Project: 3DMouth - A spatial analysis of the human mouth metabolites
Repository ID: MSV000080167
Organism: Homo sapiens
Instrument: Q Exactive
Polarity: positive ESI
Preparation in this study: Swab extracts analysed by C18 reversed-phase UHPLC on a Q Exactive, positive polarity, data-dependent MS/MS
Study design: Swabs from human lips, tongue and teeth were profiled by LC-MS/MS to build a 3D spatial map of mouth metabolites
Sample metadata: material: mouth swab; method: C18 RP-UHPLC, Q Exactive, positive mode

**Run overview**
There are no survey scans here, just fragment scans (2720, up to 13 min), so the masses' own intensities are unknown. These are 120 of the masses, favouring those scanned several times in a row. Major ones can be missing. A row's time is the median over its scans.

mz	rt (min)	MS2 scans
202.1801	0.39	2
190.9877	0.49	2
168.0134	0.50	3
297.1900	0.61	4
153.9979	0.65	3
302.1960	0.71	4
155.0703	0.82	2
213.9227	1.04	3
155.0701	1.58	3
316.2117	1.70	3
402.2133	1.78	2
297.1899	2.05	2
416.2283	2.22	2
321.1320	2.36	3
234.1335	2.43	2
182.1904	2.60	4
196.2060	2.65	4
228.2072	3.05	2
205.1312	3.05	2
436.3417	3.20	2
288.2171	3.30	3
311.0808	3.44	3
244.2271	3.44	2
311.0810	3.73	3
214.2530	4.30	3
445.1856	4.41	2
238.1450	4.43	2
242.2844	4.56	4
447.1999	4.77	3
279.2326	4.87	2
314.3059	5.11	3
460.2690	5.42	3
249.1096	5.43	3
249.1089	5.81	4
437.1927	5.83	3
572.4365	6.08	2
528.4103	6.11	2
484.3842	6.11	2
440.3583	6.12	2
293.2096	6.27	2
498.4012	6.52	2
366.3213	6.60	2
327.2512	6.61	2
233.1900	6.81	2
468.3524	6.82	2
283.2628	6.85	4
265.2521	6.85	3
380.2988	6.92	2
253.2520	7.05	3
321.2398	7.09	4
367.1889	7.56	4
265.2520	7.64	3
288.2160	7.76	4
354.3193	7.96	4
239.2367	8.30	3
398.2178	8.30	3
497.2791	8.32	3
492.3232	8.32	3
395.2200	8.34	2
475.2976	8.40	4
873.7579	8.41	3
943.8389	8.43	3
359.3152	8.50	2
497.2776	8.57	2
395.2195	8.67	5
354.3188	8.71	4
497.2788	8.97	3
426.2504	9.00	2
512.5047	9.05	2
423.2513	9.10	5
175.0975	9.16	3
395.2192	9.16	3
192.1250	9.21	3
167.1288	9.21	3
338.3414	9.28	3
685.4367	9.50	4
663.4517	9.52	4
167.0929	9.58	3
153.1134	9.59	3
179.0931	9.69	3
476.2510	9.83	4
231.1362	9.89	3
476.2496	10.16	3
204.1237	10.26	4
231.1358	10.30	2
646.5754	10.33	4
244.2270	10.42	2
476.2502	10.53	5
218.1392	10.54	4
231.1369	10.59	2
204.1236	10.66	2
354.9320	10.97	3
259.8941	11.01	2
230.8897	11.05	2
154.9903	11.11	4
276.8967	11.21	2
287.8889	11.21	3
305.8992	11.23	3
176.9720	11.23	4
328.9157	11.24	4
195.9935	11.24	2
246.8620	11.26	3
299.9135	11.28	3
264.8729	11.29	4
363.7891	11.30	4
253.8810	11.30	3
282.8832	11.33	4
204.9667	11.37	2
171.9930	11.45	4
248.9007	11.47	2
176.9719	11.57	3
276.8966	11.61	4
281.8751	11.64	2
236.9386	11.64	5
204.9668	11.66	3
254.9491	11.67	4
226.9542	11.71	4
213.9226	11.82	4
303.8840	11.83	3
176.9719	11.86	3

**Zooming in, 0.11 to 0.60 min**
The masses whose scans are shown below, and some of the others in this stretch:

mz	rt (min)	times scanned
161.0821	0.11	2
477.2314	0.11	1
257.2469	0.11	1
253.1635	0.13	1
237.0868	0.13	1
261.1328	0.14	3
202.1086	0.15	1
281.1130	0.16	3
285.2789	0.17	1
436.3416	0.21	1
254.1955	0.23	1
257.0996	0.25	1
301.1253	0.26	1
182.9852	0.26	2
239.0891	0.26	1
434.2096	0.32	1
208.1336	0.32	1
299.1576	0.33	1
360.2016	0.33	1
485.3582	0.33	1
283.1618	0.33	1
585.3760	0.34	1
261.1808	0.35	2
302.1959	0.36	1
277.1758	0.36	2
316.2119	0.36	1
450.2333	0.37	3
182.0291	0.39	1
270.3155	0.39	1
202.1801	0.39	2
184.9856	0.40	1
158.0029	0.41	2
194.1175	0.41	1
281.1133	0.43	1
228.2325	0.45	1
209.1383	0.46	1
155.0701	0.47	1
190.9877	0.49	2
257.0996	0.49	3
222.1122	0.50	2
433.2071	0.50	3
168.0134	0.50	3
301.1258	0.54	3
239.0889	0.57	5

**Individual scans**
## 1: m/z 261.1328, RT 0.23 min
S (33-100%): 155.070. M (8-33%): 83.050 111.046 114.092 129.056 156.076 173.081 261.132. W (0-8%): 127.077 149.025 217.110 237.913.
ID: Reads as magnesium adduct ion (MgC12H19N3O2+). Confidence 0.65.

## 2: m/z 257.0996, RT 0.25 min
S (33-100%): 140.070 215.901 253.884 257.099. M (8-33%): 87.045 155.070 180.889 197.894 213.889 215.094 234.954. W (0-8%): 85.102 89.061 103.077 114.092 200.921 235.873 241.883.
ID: Composition C10H18NaO6+; not identified further. This ion alone may not settle the call. Some main peaks are unassigned, so the spectrum may be mixed.

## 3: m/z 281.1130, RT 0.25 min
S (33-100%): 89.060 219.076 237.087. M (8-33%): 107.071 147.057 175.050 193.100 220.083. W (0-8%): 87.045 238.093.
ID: Ion formula probably C13H17N2O5+. A better scan would help confirm this. Confidence 0.67.
Possible structures for C13H18N2O6 [M+H-H2O]+ (probability):
- Cc1ccc(NC(=O)OCCO)cc1NC(=O)OCCO, p=0.21
- not listed, p=0.79
Peak assignments:
- 87.045: C4H7O2+
- 89.060: C4H9O2+
- 107.071: C4H11O3+
- 147.057: C8H7N2O+
- 175.050: C9H7N2O2+
- 219.076: C11H11N2O3+ loss of C2H6O2
- 237.087: C11H13N2O4+ loss of C2H4O

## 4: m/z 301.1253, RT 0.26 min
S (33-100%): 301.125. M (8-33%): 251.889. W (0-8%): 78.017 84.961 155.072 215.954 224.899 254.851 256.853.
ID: Ion formula probably C12H22NaO7+. A better scan would help confirm this.

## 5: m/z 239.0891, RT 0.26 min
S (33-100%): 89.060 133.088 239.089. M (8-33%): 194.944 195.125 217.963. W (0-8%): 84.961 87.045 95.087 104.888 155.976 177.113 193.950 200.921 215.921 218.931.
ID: [M+Na]+ of C10H16O5; best candidate, uncertain: Lactone G (AA-DEG), O=C1CCCCC(=O)OCCOCCO1. This ion alone may not settle the call. Confidence 0.58.
Peak assignments:
- 87.045: C4H7O2+
- 89.060: C4H9O2+
- 95.087: C7H11+
- 133.088: C6H13O3+
- 239.089: C10H16NaO5+ (precursor)

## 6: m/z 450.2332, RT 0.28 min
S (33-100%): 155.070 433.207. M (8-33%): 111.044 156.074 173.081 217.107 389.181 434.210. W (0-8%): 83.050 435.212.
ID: [M+NH4]+ of C20H32O10, probably 1,4,7,14,17,20-hexaoxacyclohexacosane-8,13,21,26-tetrone, O=C1CCCCC(=O)OCCOCCOC(=O)CCCCC(=O)OCCOCCO1. Confidence 0.74. Class: Carboxylic acids and derivatives.
Possible structures for C20H32O10 [M+NH4]+ (probability):
- 1,4,7,14,17,20-hexaoxacyclohexacosane-8,13,21,26-tetrone, O=C1CCCCC(=O)OCCOCCOC(=O)CCCCC(=O)OCCOCCO1, p=0.74
- not listed, p=0.26
Peak assignments:
- 83.050: C5H7O+
- 111.044: C6H7O2+
- 155.070: C8H11O3+
- 173.081: C8H13O4+
- 217.107: C10H17O5+
- 389.181: C18H29O9+ loss of C2H7NO
- 433.207: C20H33O10+ loss of NH3

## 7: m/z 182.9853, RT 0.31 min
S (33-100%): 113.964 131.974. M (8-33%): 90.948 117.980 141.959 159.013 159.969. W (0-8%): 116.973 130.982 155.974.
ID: Likely inorganic or metal-containing ion. Confidence 0.80.

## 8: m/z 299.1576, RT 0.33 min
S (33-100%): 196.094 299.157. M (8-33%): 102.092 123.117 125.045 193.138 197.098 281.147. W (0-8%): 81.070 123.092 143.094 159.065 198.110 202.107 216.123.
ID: Ion C12H24N2NaO5+, likely [M+Na]+ of C12H24N2O5; structure open. Confidence 0.86. Class: Oxazinanes. This ion alone may not settle the call.
Peak assignments:
- 81.070: C6H9+
- 102.092: C5H12NO+
- 123.092: C7H11N2+
- 123.117: C9H15+
- 125.045: C3H9O5+
- 196.094: C8H15NNaO3+
- 198.110: C8H17NNaO3+
- 281.147: C12H22N2NaO4+ loss of H2O
- 299.157: C12H24N2NaO5+ (precursor)

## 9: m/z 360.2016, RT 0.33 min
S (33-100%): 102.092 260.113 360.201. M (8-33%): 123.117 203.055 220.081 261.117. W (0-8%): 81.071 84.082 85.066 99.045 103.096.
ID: Ion formula probably C17H30NO7+. A better scan would help confirm this. Confidence 0.82.
Peak assignments:
- 81.071: C6H9+
- 84.082: C5H10N+
- 85.066: C5H9O+
- 99.045: C5H7O2+
- 102.092: C5H12NO+
- 123.117: C9H15+
- 203.055: C8H11O6+
- 220.081: C8H14NO6+
- 260.113: C11H18NO6+
- 360.201: C17H30NO7+ (precursor)

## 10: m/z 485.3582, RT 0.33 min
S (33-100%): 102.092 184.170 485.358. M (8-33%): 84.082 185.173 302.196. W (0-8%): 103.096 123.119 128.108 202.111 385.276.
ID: [M+H]+ of C26H48N2O6; a weak lead is CC1(C)CC(OC(=O)CCC(=O)OC2CC(C)(C)N(CCO)C(C)(C)C2)CC(C)(C)N1CCO or something close to it. Confidence 0.52. Class: Piperidines.
Possible structures for C26H48N2O6 [M+H]+ (probability):
- CC1(C)CC(OC(=O)CCC(=O)OC2CC(C)(C)N(CCO)C(C)(C)C2)CC(C)(C)N1CCO, p=0.30
- CCON1C(C)(C)CC(OC(=O)CCC(=O)OC2CC(C)(C)N(OCC)C(C)(C)C2)CC1(C)C, p=0.05
- not listed, p=0.65
Peak assignments:
- 84.082: C5H10N+
- 102.092: C5H12NO+
- 123.119: C9H15+
- 128.108: C7H14NO+
- 184.170: C11H22NO+
- 302.196: C15H28NO5+
- 385.276: C25H37O3+
- 485.358: C26H49N2O6+ (precursor)

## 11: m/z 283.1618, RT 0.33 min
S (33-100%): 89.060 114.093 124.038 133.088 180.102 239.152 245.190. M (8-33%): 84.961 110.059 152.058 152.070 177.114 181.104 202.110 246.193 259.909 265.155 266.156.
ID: Ion formula probably C12H24N2NaO4+. This ion alone may not settle the call. Confidence 0.82.
Peak assignments:
- 89.060: C4H9O2+
- 110.059: C4H9NNaO+
- 114.093: C6H12NO+
- 124.038: C4H7NNaO2+
- 133.088: C6H13O3+
- 177.114: C8H17O4+
- 202.110: C9H16NO4+ loss of C3H8NNa
- 265.155: C12H22N2NaO3+ loss of H2O

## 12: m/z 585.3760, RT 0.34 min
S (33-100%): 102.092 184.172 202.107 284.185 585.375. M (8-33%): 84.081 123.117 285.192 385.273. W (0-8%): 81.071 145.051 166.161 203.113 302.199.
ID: Ion formula probably C30H53N2O9+. Confidence 0.69.
Possible structures for C30H52N2O9 [M+H]+ (probability):
- CC1(C)CC(OC(=O)CCC(=O)OC2CC(C)(C)N(CCOC(=O)CCC(=O)O)C(C)(C)C2)CC(C)(C)N1CCO (in silico), p=0.10
- not listed, p=0.90
Peak assignments:
- 81.071: C6H9+
- 84.081: C5H10N+
- 102.092: C5H12NO+
- 123.117: C9H15+
- 145.051: C6H9O4+
- 166.161: C11H20N+
- 184.172: C11H22NO+
- 202.107: C9H16NO4+
- 284.185: C15H26NO4+
- 302.199: C15H28NO5+
- 385.273: C20H37N2O5+
- 585.375: C30H53N2O9+ (precursor)

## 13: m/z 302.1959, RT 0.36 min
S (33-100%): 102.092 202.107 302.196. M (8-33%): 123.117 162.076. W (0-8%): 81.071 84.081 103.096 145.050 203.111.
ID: [M+H]+ of C15H27NO5; a weak lead is CC1(C)CC(OC(=O)CCC(=O)O)CC(C)(C)N1CCO or something close to it. Confidence 0.51.
Peak assignments:
- 81.071: C6H9+
- 84.081: C5H10N+
- 102.092: C5H12NO+
- 123.117: C9H15+
- 145.050: C6H9O4+
- 162.076: C6H12NO4+
- 202.107: C9H16NO4+
- 302.196: C15H28NO5+ (precursor)

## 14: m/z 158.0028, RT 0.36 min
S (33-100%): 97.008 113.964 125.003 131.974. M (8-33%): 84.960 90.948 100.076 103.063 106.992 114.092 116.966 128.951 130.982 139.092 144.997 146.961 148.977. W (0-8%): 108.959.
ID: Likely inorganic or metal-containing ion. Confidence 0.80.

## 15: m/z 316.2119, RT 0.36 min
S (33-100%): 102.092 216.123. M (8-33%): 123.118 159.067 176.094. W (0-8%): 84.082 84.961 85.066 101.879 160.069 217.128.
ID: [M+H]+ of C16H29NO5; best candidate, uncertain: COC(=O)CCC(=O)OCCN1C(C)(C)CC(O)CC1(C)C. Confidence 0.63.
Possible structures for C16H29NO5 [M+H]+ (probability):
- COC(=O)CCC(=O)OCCN1C(C)(C)CC(O)CC1(C)C, p=0.63
- C=C(CC(=O)OC)OOCCN1C(C)(C)CC(O)CC1(C)C, p=0.06
- COC(=O)CCC(=O)OCCN1C(C)(C)CCC(O)C1(C)C, p=0.03
- not listed, p=0.28
Peak assignments:
- 84.082: C5H10N+
- 85.066: C5H9O+
- 102.092: C5H12NO+
- 123.118: C9H15+
- 159.067: C7H11O4+
- 176.094: C7H14NO4+
- 216.123: C10H18NO4+

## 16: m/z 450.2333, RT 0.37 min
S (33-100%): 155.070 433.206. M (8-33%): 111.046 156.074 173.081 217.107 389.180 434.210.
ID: [M+NH4]+ of C20H32O10, probably 1,4,7,14,17,20-hexaoxacyclohexacosane-8,13,21,26-tetrone, O=C1CCCCC(=O)OCCOCCOC(=O)CCCCC(=O)OCCOCCO1. Confidence 0.74. Class: Carboxylic acids and derivatives.
Possible structures for C20H32O10 [M+NH4]+ (probability):
- 1,4,7,14,17,20-hexaoxacyclohexacosane-8,13,21,26-tetrone, O=C1CCCCC(=O)OCCOCCOC(=O)CCCCC(=O)OCCOCCO1, p=0.74
- not listed, p=0.26
Peak assignments:
- 111.046: C6H7O2+
- 155.070: C8H11O3+
- 173.081: C8H13O4+
- 217.107: C10H17O5+
- 389.180: C18H29O9+ loss of C2H7NO
- 433.206: C20H33O10+ loss of NH3

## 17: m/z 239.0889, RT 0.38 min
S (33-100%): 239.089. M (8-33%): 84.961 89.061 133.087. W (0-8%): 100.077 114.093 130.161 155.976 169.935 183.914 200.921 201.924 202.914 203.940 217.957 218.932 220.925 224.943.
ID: Likely inorganic or metal-containing ion. A better scan would help confirm this. Confidence 0.78.

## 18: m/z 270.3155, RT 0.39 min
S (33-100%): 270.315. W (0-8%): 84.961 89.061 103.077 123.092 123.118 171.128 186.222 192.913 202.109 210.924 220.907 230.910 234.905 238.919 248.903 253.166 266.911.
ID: Ion formula probably C18H40N+. A better scan would help confirm this.

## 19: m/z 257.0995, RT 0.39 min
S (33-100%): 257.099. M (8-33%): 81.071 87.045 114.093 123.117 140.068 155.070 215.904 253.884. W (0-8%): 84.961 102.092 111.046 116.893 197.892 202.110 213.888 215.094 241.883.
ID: Composition C10H18NaO6+; not identified further. This ion alone may not settle the call.

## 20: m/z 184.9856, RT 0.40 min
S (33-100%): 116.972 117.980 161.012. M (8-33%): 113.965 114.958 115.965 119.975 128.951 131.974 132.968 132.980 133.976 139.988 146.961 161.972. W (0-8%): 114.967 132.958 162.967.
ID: Likely inorganic or metal-containing ion. Confidence 0.80.

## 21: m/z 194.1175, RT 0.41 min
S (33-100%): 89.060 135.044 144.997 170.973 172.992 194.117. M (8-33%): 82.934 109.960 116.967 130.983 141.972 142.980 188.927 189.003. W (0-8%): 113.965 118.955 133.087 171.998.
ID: Ion formula probably C11H16NO2+. Some main peaks are unassigned, so the spectrum may be mixed.

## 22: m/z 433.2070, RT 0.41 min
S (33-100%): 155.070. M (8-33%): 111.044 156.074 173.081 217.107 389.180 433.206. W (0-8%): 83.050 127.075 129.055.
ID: [M+H]+ of C20H32O10; best candidate, uncertain: 1,4,7,14,17,20-hexaoxacyclohexacosane-8,13,21,26-tetrone, O=C1CCCCC(=O)OCCOCCOC(=O)CCCCC(=O)OCCOCCO1. Confidence 0.67.
Possible structures for C20H32O10 [M+H]+ (probability):
- 1,4,7,14,17,20-hexaoxacyclohexacosane-8,13,21,26-tetrone, O=C1CCCCC(=O)OCCOCCOC(=O)CCCCC(=O)OCCOCCO1, p=0.67
- not listed, p=0.33
Peak assignments:
- 83.050: C5H7O+
- 111.044: C6H7O2+
- 127.075: C7H11O2+
- 129.055: C6H9O3+
- 155.070: C8H11O3+
- 173.081: C8H13O4+
- 217.107: C10H17O5+
- 389.180: C18H29O9+ loss of C2H4O
- 433.206: C20H33O10+ (precursor)

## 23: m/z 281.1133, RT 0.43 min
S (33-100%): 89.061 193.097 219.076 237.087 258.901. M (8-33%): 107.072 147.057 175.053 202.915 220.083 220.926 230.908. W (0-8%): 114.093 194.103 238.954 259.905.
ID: Ion formula probably C13H17N2O5+. Confidence 0.71.
Peak assignments:
- 89.061: C4H9O2+
- 107.072: C4H11O3+
- 114.093: C6H12NO+
- 147.057: C8H7N2O+
- 175.053: C9H7N2O2+
- 193.097: C10H13N2O2+ loss of C3H4O3
- 219.076: C11H11N2O3+ loss of C2H6O2
- 237.087: C11H13N2O4+ loss of C2H4O

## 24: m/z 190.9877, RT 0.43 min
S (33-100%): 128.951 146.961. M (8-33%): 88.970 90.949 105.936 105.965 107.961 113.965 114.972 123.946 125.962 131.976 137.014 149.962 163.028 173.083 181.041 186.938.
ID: Likely inorganic or metal-containing ion. Confidence 0.80.

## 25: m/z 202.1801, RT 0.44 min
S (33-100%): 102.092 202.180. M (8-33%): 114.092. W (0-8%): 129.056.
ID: [M+H]+ of C11H23NO2; best candidate, uncertain: 4-Hydroxy-1-(2-hydroxyethyl)-2,2,6,6-tetramethylpiperidine, CC1(C)CC(O)CC(C)(C)N1CCO. Confidence 0.67. Class: Piperidines.
Possible structures for C11H23NO2 [M+H]+ (probability):
- 4-Hydroxy-1-(2-hydroxyethyl)-2,2,6,6-tetramethylpiperidine, CC1(C)CC(O)CC(C)(C)N1CCO, p=0.67
- 1-(2-hydroxyethyl)-2,2,5,6-tetramethylpiperidin-4-ol, CC1C(O)CC(C)(C)N(CCO)C1C, p=0.03
- not listed, p=0.30
Peak assignments:
- 102.092: C5H12NO+
- 114.092: C6H12NO+ loss of C5H12O
- 202.180: C11H24NO2+ (precursor)

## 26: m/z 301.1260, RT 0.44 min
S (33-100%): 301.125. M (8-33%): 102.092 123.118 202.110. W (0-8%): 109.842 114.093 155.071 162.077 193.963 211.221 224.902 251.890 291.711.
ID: Ion formula probably C10H17N6O5+. This ion alone may not settle the call. Confidence 0.59.
Peak assignments:
- 102.092: C5H12NO+
- 114.093: C6H12NO+
- 301.125: C10H17N6O5+ (precursor)

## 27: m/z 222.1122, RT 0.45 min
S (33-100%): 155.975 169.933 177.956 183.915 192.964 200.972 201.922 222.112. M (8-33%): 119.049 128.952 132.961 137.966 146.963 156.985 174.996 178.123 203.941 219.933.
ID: Ion formula probably C12H16NO3+. A better scan would help confirm this. Some main peaks are unassigned, so the spectrum may be mixed.

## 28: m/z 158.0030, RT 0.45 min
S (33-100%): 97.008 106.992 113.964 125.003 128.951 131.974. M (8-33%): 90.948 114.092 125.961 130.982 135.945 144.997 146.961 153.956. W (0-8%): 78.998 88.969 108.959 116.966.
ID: Likely inorganic or metal-containing ion. Confidence 0.80.

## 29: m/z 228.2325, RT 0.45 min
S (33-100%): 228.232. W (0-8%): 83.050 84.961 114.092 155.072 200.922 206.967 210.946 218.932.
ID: Likely inorganic or metal-containing ion. Confidence 0.80.

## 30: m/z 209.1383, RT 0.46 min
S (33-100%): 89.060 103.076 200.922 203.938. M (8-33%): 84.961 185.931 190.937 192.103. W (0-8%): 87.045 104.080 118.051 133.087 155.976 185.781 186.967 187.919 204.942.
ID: Composition C9H21O5+; not identified further. Some main peaks are unassigned, so the spectrum may be mixed.

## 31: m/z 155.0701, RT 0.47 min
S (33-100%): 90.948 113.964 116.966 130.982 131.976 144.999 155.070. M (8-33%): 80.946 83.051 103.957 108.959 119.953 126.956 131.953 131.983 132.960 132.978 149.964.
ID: Composition C8H11O3+; not identified further. A better scan would help confirm this. Some main peaks are unassigned, so the spectrum may be mixed.

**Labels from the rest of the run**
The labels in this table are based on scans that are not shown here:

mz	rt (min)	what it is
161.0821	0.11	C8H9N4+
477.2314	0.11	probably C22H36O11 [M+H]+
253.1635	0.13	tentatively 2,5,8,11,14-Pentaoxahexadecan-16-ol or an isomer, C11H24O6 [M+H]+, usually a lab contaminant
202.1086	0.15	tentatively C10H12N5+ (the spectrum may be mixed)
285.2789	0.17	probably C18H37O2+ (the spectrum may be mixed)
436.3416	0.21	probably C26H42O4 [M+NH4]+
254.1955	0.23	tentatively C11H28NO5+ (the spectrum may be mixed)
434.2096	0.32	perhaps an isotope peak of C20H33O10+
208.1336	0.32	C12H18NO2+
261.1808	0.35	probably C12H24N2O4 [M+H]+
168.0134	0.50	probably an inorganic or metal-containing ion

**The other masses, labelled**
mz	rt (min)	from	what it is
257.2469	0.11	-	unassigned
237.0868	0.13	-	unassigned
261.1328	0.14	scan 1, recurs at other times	probably a magnesium adduct ion (perhaps background, or a peak's tail)
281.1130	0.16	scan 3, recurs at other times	tentatively C13H17N2O5+ (perhaps background, or a peak's tail)
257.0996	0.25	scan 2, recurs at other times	probably C10H18NaO6+ (the spectrum may be mixed) (perhaps background, or a peak's tail)
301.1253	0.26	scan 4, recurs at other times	tentatively C12H22NaO7+ (perhaps background, or a peak's tail)
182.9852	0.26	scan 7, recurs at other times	probably an inorganic or metal-containing ion (perhaps background, or a peak's tail)
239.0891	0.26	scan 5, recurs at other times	tentatively Lactone G (AA-DEG), C10H16O5 [M+Na]+, usually a lab contaminant (perhaps background, or a peak's tail)
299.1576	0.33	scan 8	probably C12H24N2O5 [M+Na]+
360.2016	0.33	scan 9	tentatively C17H30NO7+
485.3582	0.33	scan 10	tentatively CC1(C)CC(OC(=O)CCC(=O)OC2CC(C)(C)N(CCO)C(C)(C)C2)CC(C)(C)N1CCO or an isomer, C26H48N2O6 [M+H]+, usually a lab contaminant
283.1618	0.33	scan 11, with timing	probably [M+Na]+ of the molecule that gives 261.1808 (C12H24N2O4)
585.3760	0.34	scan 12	tentatively C30H53N2O9+
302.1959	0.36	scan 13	tentatively CC1(C)CC(OC(=O)CCC(=O)O)CC(C)(C)N1CCO or an isomer, C15H27NO5 [M+H]+, usually a lab contaminant
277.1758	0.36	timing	probably [M+H]+ of the molecule that gives 299.1576 (C12H24N2O5)
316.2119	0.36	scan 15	tentatively COC(=O)CCC(=O)OCCN1C(C)(C)CC(O)CC1(C)C, C16H29NO5 [M+H]+, usually a lab contaminant
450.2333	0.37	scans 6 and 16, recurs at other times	likely 1,4,7,14,17,20-hexaoxacyclohexacosane-8,13,21,26-tetrone, C20H32O10 [M+NH4]+, usually a lab contaminant (perhaps background, or a peak's tail)
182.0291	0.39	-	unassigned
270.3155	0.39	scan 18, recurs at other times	tentatively C18H40N+ (perhaps background, or a peak's tail)
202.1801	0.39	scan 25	tentatively 4-Hydroxy-1-(2-hydroxyethyl)-2,2,6,6-tetramethylpiperidine, C11H23NO2 [M+H]+, usually a lab contaminant
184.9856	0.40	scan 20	probably an inorganic or metal-containing ion
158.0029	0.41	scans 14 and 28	probably an inorganic or metal-containing ion
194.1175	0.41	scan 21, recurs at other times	tentatively C11H16NO2+ (the spectrum may be mixed) (perhaps background, or a peak's tail)
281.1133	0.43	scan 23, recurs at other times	tentatively C13H17N2O5+ (perhaps background, or a peak's tail)
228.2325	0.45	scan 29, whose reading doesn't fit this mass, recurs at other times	unassigned (perhaps background, or a peak's tail)
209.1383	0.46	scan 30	probably C9H21O5+ (the spectrum may be mixed)
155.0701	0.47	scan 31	probably C8H11O3+ (the spectrum may be mixed)
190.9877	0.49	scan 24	probably an inorganic or metal-containing ion
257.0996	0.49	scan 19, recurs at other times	probably C10H18NaO6+ (perhaps background, or a peak's tail)
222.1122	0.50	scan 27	tentatively C12H16NO3+ (the spectrum may be mixed)
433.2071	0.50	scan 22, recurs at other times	tentatively 1,4,7,14,17,20-hexaoxacyclohexacosane-8,13,21,26-tetrone, C20H32O10 [M+H]+, usually a lab contaminant (perhaps background, or a peak's tail)
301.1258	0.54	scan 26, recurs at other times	tentatively C10H17N6O5+ (perhaps background, or a peak's tail)
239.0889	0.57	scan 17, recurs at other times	probably an inorganic or metal-containing ion (perhaps background, or a peak's tail)

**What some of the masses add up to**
- At 0.33 min, 2 masses probably come from one molecule, C12H24N2O5: 299.1576 [M+Na]+ and 277.1758 [M+H]+.
- At 0.35 min, 2 masses probably come from one molecule, C12H24N2O4: 261.1808 [M+H]+ and 283.1618 [M+Na]+.